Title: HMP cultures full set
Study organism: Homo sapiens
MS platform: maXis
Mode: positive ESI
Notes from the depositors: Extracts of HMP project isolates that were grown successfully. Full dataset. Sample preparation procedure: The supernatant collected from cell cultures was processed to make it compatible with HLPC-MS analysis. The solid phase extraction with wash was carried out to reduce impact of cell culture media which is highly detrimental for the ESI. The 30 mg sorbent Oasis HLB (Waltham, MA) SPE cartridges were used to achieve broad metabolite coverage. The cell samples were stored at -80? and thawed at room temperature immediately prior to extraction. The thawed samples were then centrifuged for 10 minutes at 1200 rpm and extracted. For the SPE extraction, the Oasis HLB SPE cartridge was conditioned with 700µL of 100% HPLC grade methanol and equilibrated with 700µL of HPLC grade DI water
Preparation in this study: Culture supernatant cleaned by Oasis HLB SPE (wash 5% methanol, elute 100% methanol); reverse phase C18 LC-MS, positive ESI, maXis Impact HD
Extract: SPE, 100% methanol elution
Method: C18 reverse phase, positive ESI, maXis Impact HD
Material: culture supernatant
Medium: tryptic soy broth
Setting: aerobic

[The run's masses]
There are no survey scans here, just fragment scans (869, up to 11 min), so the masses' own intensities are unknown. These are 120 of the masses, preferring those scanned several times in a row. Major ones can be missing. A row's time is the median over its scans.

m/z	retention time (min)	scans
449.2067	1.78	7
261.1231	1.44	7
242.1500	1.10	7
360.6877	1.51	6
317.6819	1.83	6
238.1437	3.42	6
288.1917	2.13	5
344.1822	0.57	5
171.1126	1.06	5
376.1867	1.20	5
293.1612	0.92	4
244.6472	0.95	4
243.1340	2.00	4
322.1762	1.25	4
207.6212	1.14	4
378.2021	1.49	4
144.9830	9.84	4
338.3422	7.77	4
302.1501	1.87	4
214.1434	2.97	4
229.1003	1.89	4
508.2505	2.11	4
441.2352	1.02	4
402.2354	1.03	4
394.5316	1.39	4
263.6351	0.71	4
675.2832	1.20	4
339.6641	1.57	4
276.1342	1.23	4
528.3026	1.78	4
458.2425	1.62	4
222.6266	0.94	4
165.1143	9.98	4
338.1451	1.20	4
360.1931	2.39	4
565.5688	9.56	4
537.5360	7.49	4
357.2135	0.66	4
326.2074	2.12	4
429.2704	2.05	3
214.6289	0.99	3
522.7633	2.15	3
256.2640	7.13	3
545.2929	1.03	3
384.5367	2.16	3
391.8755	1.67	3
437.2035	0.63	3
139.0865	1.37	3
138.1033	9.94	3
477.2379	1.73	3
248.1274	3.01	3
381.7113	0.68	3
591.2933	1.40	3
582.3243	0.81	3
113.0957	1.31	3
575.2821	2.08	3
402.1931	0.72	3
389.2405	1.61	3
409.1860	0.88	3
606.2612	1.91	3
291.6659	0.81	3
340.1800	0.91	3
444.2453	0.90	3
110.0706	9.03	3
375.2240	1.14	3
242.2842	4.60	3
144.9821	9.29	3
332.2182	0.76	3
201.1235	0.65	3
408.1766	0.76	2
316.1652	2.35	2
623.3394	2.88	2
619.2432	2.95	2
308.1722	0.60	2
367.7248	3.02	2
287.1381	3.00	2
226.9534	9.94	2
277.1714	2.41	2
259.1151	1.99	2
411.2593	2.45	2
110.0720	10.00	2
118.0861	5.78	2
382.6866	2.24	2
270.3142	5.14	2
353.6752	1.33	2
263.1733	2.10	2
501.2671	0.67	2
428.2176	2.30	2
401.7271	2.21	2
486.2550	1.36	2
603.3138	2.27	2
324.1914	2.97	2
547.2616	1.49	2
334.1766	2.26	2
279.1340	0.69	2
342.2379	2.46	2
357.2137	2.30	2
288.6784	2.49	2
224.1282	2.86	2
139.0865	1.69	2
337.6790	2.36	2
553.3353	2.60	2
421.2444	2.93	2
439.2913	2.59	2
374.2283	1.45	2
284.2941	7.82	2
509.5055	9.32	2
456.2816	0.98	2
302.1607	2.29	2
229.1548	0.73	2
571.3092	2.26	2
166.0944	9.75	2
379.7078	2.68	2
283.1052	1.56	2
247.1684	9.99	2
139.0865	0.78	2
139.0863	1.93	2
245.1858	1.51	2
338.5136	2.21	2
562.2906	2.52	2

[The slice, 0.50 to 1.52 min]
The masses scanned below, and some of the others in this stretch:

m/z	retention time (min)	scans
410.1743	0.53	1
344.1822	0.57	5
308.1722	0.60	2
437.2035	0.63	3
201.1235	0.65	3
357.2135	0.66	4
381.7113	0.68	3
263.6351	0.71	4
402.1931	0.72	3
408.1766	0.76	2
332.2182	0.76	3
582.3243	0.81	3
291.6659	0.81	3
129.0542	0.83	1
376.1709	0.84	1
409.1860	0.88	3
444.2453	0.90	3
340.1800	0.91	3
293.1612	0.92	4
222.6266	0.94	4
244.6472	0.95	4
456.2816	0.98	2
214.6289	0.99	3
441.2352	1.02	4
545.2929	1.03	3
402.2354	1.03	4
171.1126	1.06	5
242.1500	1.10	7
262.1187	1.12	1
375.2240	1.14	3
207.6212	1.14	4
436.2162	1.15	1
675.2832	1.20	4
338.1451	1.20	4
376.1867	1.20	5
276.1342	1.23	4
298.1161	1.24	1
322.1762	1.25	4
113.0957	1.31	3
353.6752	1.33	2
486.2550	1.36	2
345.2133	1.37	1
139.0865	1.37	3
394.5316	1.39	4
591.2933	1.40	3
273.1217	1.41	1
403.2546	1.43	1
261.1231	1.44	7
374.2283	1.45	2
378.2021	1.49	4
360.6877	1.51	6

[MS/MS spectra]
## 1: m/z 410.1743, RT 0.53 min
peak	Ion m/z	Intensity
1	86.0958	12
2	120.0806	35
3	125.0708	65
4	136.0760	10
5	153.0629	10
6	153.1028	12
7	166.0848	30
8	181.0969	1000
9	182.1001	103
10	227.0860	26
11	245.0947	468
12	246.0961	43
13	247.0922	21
Likely formula C19H27N3O5S ([M+H]+, ion C19H28N3O5S+). Class: Polypeptides.
Ranked candidates for C19H27N3O5S [M+H]+: 0.15 CS(=O)CCC(NC(=O)C1CCCN1)C(=O)NC(Cc1ccccc1)C(=O)O (in silico); 0.05 CS(=O)CCC(N)C(=O)N1CCCC1C(=O)NC(Cc1ccccc1)C(=O)O (in silico); 0.80 something else
Assigned peaks: m/z 181.0969 C9H13N2O2+; m/z 125.0708 C6H9N2O+

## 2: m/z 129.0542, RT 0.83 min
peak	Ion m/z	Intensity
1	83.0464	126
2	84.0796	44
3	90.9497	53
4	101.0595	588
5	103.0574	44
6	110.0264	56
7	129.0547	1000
Ion formula C6H9O3+; adduct and structure open.
Assigned peaks: m/z 129.0547 C6H9O3+ (precursor); m/z 101.0595 C5H9O2+ loss of CO

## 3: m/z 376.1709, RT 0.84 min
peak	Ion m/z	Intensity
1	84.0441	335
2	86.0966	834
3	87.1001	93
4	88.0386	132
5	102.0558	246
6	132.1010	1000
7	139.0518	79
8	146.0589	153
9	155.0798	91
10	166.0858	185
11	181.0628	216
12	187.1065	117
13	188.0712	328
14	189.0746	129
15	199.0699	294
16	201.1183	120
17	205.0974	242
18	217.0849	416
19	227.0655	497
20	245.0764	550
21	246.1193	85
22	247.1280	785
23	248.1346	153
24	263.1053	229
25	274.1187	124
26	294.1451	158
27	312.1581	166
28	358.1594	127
Likely formula C15H25N3O8 ([M+H]+, ion C15H26N3O8+). Class: Polypeptides.
Assigned peaks: m/z 358.1594 C15H24N3O7+ loss of H2O; m/z 294.1451 C14H20N3O4+; m/z 274.1187 C14H16N3O3+; m/z 247.1280 C10H19N2O5+; m/z 245.0764 C9H13N2O6+; m/z 227.0655 C9H11N2O5+; m/z 217.0849 C13H13O3+; m/z 205.0974 C11H13N2O2+; m/z 199.0699 C8H11N2O4+; m/z 188.0712 C11H10NO2+; m/z 187.1065 C8H15N2O3+; m/z 181.0628 C11H7N3+•; m/z 166.0858 C9H12NO2+; m/z 155.0798 C7H11N2O2+; m/z 146.0589 C9H8NO+; m/z 132.1010 C6H14NO2+; m/z 102.0558 C4H8NO2+; m/z 88.0386 C3H6NO2+; m/z 86.0966 C5H12N+; m/z 84.0441 C4H6NO+

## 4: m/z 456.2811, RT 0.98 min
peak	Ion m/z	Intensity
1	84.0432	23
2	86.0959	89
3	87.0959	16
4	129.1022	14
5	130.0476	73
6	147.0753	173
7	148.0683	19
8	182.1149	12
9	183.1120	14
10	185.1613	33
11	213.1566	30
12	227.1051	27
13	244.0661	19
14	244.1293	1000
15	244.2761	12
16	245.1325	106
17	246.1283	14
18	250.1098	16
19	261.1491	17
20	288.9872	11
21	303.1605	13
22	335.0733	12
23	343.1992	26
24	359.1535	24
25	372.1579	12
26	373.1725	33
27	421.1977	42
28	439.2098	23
Likely formula C21H37N5O6 ([M+H]+, ion C21H38N5O6+).
Assigned peaks: m/z 244.1293 C10H18N3O4+; m/z 147.0753 C5H11N2O3+; m/z 86.0959 C5H12N+

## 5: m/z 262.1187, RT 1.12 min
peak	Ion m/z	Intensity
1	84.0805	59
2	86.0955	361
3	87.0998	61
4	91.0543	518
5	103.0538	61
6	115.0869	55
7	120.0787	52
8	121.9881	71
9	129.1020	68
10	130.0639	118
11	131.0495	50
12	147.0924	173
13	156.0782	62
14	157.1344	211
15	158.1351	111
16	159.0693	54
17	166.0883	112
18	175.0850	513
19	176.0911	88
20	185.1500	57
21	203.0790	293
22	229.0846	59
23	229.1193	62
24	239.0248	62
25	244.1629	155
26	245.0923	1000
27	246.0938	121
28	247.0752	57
Likely formula C13H15N3O3 ([M+H]+, ion C13H16N3O3+).
Ranked candidates for C13H15N3O3 [M+H]+: 0.21 2-[(2S,5S)-5-benzyl-3,6-dioxopiperazin-2-yl]acetamide, NC(=O)CC1NC(=O)C(Cc2ccccc2)NC1=O (in silico); 0.79 something else
Assigned peaks: m/z 245.0923 C13H13N2O3+ loss of NH3; m/z 175.0850 C10H11N2O+ loss of C3H5NO2; m/z 147.0924 C9H11N2+; m/z 131.0495 C9H7O+; m/z 130.0639 C9H8N+; m/z 115.0869 C5H11N2O+; m/z 103.0538 C8H7+; m/z 91.0543 C7H7+; m/z 86.0955 C5H12N+; m/z 84.0805 C5H10N+

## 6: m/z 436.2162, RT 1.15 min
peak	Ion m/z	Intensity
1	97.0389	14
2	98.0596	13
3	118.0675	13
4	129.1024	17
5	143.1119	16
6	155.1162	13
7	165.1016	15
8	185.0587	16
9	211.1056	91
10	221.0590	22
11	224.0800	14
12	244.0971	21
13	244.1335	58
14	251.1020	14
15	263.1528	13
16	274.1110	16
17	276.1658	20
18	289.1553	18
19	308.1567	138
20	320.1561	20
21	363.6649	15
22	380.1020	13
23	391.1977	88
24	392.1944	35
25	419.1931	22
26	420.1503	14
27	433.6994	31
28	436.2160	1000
Tentative composition C18H31N5NaO6+.
Assigned peaks: m/z 436.2160 C18H31N5NaO6+ (precursor); m/z 289.1553 C16H21N2O3+; m/z 274.1110 C7H17N5NaO5+; m/z 244.1335 C15H18NO2+; m/z 221.0590 C15H9O2+; m/z 185.0587 C12H9O2+; m/z 165.1016 C9H13N2O+; m/z 129.1024 C6H13N2O+; m/z 98.0596 C5H8NO+; m/z 97.0389 C4H5N2O+

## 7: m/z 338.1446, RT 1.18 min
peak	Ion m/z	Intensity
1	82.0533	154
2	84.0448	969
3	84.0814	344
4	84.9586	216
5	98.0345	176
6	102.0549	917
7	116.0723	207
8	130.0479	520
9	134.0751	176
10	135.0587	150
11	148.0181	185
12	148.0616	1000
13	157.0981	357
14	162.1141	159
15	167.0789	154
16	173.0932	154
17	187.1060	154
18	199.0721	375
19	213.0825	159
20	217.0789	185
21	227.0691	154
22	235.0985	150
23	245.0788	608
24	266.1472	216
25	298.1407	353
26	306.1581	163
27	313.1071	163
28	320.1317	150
Neutral losses: H2O to 320.1317. Low-mass fragments fit 102.0549 C4H8NO2+, 84.0814 C5H10N+, 84.0448 C4H6NO+.

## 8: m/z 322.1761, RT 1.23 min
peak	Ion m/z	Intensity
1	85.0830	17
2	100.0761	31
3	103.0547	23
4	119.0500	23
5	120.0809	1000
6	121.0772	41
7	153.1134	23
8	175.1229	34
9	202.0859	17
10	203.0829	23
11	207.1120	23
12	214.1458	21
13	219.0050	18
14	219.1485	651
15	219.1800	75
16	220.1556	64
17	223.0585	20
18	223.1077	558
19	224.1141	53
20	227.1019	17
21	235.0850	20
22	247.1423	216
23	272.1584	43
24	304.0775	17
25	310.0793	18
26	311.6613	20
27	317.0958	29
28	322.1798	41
Likely Val-Phe-Gly, CC(C)C(N)C(=O)NC(Cc1ccccc1)C(=O)NCC(=O)O or a close isomer (C16H23N3O4, [M+H]+). Class: Polypeptides.
Assigned peaks: m/z 272.1584 C12H22N3O4+ loss of C4H2; m/z 247.1423 C14H19N2O2+ loss of C2H5NO2; m/z 223.1077 C11H15N2O3+ loss of C5H9NO; m/z 219.1485 C13H19N2O+; m/z 120.0809 C8H10N+

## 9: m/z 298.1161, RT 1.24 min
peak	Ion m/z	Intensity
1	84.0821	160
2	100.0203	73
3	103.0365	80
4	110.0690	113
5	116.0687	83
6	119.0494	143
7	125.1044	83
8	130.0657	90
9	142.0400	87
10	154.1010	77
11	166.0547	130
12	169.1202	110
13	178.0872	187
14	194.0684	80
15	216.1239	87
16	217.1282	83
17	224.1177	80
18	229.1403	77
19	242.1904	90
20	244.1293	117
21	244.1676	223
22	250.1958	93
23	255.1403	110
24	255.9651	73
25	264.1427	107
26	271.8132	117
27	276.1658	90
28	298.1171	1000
Ion formula C14H17N3NaO3+; adduct and structure open. Another ion of the same compound would help confirm this.

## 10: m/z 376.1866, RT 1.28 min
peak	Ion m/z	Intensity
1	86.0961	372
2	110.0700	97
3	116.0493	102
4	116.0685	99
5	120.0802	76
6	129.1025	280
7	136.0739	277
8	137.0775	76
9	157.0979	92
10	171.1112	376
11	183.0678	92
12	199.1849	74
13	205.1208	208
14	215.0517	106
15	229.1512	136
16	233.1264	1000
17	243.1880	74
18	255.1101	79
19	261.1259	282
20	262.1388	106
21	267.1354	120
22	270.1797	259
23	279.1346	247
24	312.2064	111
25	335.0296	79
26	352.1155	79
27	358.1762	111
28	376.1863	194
Likely formula C19H25N3O5 ([M+H]+, ion C19H26N3O5+).
Ranked candidates for C19H25N3O5 [M+H]+: 0.18 Pro-Tyr-Pro, O=C(NC(Cc1ccc(O)cc1)C(=O)N1CCCC1C(=O)O)C1CCCN1; 0.04 O=C(NC(Cc1cccc(O)c1)C(=O)N1CCCC1C(=O)O)C1CCCN1 (in silico); 0.03 O=C(NC(Cc1ccccc1O)C(=O)N1CCCC1C(=O)O)C1CCCN1 (in silico); 0.75 something else
Assigned peaks: m/z 376.1863 C19H26N3O5+ (precursor); m/z 358.1762 C19H24N3O4+ loss of H2O; m/z 279.1346 C14H19N2O4+ loss of C5H7NO; m/z 262.1388 C10H20N3O5+; m/z 261.1259 C17H15N3+•; m/z 233.1264 C13H17N2O2+; m/z 215.0517 C7H9N3O5+•; m/z 205.1208 C13H17O2+; m/z 171.1112 C8H15N2O2+; m/z 157.0979 C7H13N2O2+; m/z 129.1025 C6H13N2O+; m/z 120.0802 C8H10N+; m/z 116.0493 C8H6N+; m/z 110.0700 C5H8N3+; m/z 86.0961 C5H12N+

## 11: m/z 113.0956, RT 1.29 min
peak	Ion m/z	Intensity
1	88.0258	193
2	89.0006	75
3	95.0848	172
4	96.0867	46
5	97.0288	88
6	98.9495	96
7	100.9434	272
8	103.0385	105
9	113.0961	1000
Tentative composition C7H13O+. May be an in-source fragment.

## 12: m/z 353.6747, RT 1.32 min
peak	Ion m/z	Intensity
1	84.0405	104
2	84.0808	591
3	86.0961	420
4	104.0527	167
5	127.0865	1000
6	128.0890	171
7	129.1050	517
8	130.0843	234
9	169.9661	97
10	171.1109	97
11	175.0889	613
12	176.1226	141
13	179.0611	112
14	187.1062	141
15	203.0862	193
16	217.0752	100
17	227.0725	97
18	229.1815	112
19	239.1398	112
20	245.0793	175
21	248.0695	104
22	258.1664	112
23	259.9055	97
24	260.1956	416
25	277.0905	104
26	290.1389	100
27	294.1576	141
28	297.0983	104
Low-mass fragments fit 86.0961 C5H12N+, 84.0808 C5H10N+.

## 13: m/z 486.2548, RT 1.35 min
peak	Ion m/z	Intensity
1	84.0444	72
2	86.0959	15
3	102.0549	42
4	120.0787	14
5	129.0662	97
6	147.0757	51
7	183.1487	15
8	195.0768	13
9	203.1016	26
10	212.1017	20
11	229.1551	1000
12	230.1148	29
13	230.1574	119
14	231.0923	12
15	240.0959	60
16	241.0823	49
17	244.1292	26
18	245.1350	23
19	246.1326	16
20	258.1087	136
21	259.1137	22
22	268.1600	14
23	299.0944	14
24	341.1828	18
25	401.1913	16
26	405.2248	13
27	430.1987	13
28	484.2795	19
Ion formula C21H36N5O8+; adduct and structure open.
Assigned peaks: m/z 258.1087 C10H16N3O5+; m/z 241.0823 C10H13N2O5+; m/z 240.0959 C10H14N3O4+; m/z 229.1551 C11H21N2O3+; m/z 147.0757 C5H11N2O3+; m/z 129.0662 C5H9N2O2+; m/z 102.0549 C4H8NO2+; m/z 84.0444 C4H6NO+

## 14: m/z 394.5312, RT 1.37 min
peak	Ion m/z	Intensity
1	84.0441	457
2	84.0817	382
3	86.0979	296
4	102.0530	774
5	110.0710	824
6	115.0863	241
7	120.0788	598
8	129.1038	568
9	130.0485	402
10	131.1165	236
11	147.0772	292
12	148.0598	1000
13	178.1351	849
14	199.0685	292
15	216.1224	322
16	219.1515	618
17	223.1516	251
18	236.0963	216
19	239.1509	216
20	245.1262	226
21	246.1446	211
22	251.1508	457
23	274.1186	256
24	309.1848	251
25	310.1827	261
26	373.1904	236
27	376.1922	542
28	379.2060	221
Low-mass fragments fit 115.0863 C5H11N2O+, 84.0817 C5H10N+, 84.0441 C4H6NO+.

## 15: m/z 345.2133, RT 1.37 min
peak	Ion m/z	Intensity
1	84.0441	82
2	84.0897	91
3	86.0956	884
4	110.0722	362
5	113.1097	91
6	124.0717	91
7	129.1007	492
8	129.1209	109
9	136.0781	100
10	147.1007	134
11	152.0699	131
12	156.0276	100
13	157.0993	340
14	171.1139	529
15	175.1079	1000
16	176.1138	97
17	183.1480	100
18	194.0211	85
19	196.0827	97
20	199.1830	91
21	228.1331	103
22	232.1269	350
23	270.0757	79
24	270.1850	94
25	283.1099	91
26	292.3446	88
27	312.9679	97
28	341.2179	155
Tentative composition C15H29N4O5+. A better scan would help confirm this.
Assigned peaks: m/z 232.1269 C9H18N3O4+; m/z 228.1331 C10H18N3O3+; m/z 183.1480 C10H19N2O+; m/z 175.1079 C7H15N2O3+; m/z 152.0699 C8H10NO2+; m/z 147.1007 C7H15O3+; m/z 129.1007 C6H13N2O+; m/z 86.0956 C5H12N+; m/z 84.0441 C4H6NO+

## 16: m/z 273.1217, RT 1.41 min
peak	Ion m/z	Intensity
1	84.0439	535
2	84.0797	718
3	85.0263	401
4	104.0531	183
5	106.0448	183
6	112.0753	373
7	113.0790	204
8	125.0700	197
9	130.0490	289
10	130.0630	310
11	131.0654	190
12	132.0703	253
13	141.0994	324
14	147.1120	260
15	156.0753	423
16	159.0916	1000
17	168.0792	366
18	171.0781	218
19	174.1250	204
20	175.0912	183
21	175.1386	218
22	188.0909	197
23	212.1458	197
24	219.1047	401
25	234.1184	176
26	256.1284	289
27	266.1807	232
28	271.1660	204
Tentative formulas, best first: C15H17N2O3+, score 0.18. Low-mass fragments fit 147.1120 C6H15N2O2+, 130.0490 C5H8NO3+, 84.0797 C5H10N+, 84.0439 C4H6NO+.

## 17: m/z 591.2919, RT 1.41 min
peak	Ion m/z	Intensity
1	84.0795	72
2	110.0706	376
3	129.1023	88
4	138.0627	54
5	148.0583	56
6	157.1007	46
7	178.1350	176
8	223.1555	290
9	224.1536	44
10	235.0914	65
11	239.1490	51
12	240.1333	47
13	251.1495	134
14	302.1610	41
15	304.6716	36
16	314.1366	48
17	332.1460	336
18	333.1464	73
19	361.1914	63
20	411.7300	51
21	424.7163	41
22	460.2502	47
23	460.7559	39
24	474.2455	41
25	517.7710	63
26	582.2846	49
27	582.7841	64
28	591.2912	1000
Low-mass fragments fit 157.1007 C12H13+, 84.0795 C5H10N+.

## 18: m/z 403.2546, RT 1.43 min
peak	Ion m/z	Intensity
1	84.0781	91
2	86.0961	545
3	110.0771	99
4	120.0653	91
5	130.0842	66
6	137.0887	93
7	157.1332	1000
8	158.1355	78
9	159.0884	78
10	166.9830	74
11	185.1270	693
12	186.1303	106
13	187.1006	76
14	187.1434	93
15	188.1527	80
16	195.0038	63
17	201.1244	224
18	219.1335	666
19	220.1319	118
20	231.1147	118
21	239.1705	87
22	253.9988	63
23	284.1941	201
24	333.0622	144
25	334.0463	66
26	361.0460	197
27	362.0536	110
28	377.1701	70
Tentative composition C18H35N4O6+.
Assigned peaks: m/z 284.1941 C14H26N3O3+; m/z 239.1705 C8H23N4O4+; m/z 220.1319 C13H18NO2+; m/z 219.1335 C9H19N2O4+; m/z 201.1244 C12H15N3+•; m/z 187.1434 C9H19N2O2+; m/z 185.1270 C9H17N2O2+; m/z 157.1332 C8H17N2O+; m/z 120.0653 C4H10NO3+; m/z 86.0961 C5H12N+

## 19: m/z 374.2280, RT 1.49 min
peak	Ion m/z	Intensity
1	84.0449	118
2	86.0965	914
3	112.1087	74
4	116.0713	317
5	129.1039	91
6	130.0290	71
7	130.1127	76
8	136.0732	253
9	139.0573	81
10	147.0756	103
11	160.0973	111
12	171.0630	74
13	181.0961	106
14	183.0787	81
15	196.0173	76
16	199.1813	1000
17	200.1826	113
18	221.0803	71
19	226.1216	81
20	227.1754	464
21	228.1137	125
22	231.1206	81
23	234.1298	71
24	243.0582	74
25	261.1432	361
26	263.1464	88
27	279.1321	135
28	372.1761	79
Likely formula C17H31N3O6 ([M+H]+, ion C17H32N3O6+). A better scan would help confirm this.
Ranked candidates for C17H31N3O6 [M+H]+: 0.08 Leu-Leu-Glu, CC(C)CC(N)C(=O)NC(CC(C)C)C(=O)NC(CCC(=O)O)C(=O)O; 0.05 Leu-Ile-Glu, CCC(C)C(NC(=O)C(N)CC(C)C)C(=O)NC(CCC(=O)O)C(=O)O; 0.04 Ile-Leu-Glu, CCC(C)C(N)C(=O)NC(CC(C)C)C(=O)NC(CCC(=O)O)C(=O)O; 0.03 Ile-Ile-Glu, CCC(C)C(N)C(=O)NC(C(=O)NC(CCC(=O)O)C(=O)O)C(C)CC; 0.80 something else
Assigned peaks: m/z 279.1321 C14H19N2O4+; m/z 261.1432 C11H21N2O5+; m/z 228.1137 C15H16O2+•; m/z 227.1754 C12H23N2O2+; m/z 226.1216 C15H16NO+; m/z 199.1813 C11H23N2O+; m/z 181.0961 C9H13N2O2+; m/z 160.0973 C7H14NO3+; m/z 147.0756 C5H11N2O3+; m/z 116.0713 C5H10NO2+; m/z 86.0965 C5H12N+; m/z 84.0449 C4H6NO+

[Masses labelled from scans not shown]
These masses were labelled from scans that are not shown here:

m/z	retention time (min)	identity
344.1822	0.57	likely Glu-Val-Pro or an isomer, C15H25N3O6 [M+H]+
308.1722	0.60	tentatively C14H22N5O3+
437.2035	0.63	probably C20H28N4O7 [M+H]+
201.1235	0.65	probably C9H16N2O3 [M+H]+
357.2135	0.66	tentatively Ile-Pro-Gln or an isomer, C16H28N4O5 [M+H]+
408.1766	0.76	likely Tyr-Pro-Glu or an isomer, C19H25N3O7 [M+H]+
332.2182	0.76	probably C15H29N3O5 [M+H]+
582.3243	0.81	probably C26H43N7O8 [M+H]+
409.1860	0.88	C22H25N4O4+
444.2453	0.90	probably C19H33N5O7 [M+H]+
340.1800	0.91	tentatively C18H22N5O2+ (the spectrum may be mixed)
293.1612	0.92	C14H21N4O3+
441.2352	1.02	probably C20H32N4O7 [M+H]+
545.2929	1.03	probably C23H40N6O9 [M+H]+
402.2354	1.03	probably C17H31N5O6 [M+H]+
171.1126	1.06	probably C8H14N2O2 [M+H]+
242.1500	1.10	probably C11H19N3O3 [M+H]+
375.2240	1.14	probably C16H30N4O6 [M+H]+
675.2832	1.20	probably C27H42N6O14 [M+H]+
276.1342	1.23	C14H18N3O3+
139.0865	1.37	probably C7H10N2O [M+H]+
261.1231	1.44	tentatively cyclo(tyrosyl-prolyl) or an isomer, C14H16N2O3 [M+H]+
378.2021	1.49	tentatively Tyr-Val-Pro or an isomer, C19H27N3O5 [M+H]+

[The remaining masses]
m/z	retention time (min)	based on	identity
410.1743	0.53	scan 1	probably C19H27N3O5S [M+H]+
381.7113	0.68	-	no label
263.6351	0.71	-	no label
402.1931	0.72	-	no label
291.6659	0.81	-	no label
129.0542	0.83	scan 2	C6H9O3+
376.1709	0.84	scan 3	probably C15H25N3O8 [M+H]+
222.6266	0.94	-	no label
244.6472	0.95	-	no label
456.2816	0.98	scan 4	probably C21H37N5O6 [M+H]+
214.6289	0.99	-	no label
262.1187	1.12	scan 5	probably C13H15N3O3 [M+H]+
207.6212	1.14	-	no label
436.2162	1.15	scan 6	tentatively C18H31N5NaO6+
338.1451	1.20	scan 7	no label
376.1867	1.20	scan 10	probably C19H25N3O5 [M+H]+
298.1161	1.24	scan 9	probably C14H17N3NaO3+
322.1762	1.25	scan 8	likely Val-Phe-Gly or an isomer, C16H23N3O4 [M+H]+
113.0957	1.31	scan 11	tentatively C7H13O+
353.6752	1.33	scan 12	no label
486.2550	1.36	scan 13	C21H36N5O8+
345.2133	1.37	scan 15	tentatively C15H29N4O5+
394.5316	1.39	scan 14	no label
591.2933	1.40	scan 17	no label
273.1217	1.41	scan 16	no label
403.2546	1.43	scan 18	tentatively C18H35N4O6+
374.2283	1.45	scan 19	probably C17H31N3O6 [M+H]+
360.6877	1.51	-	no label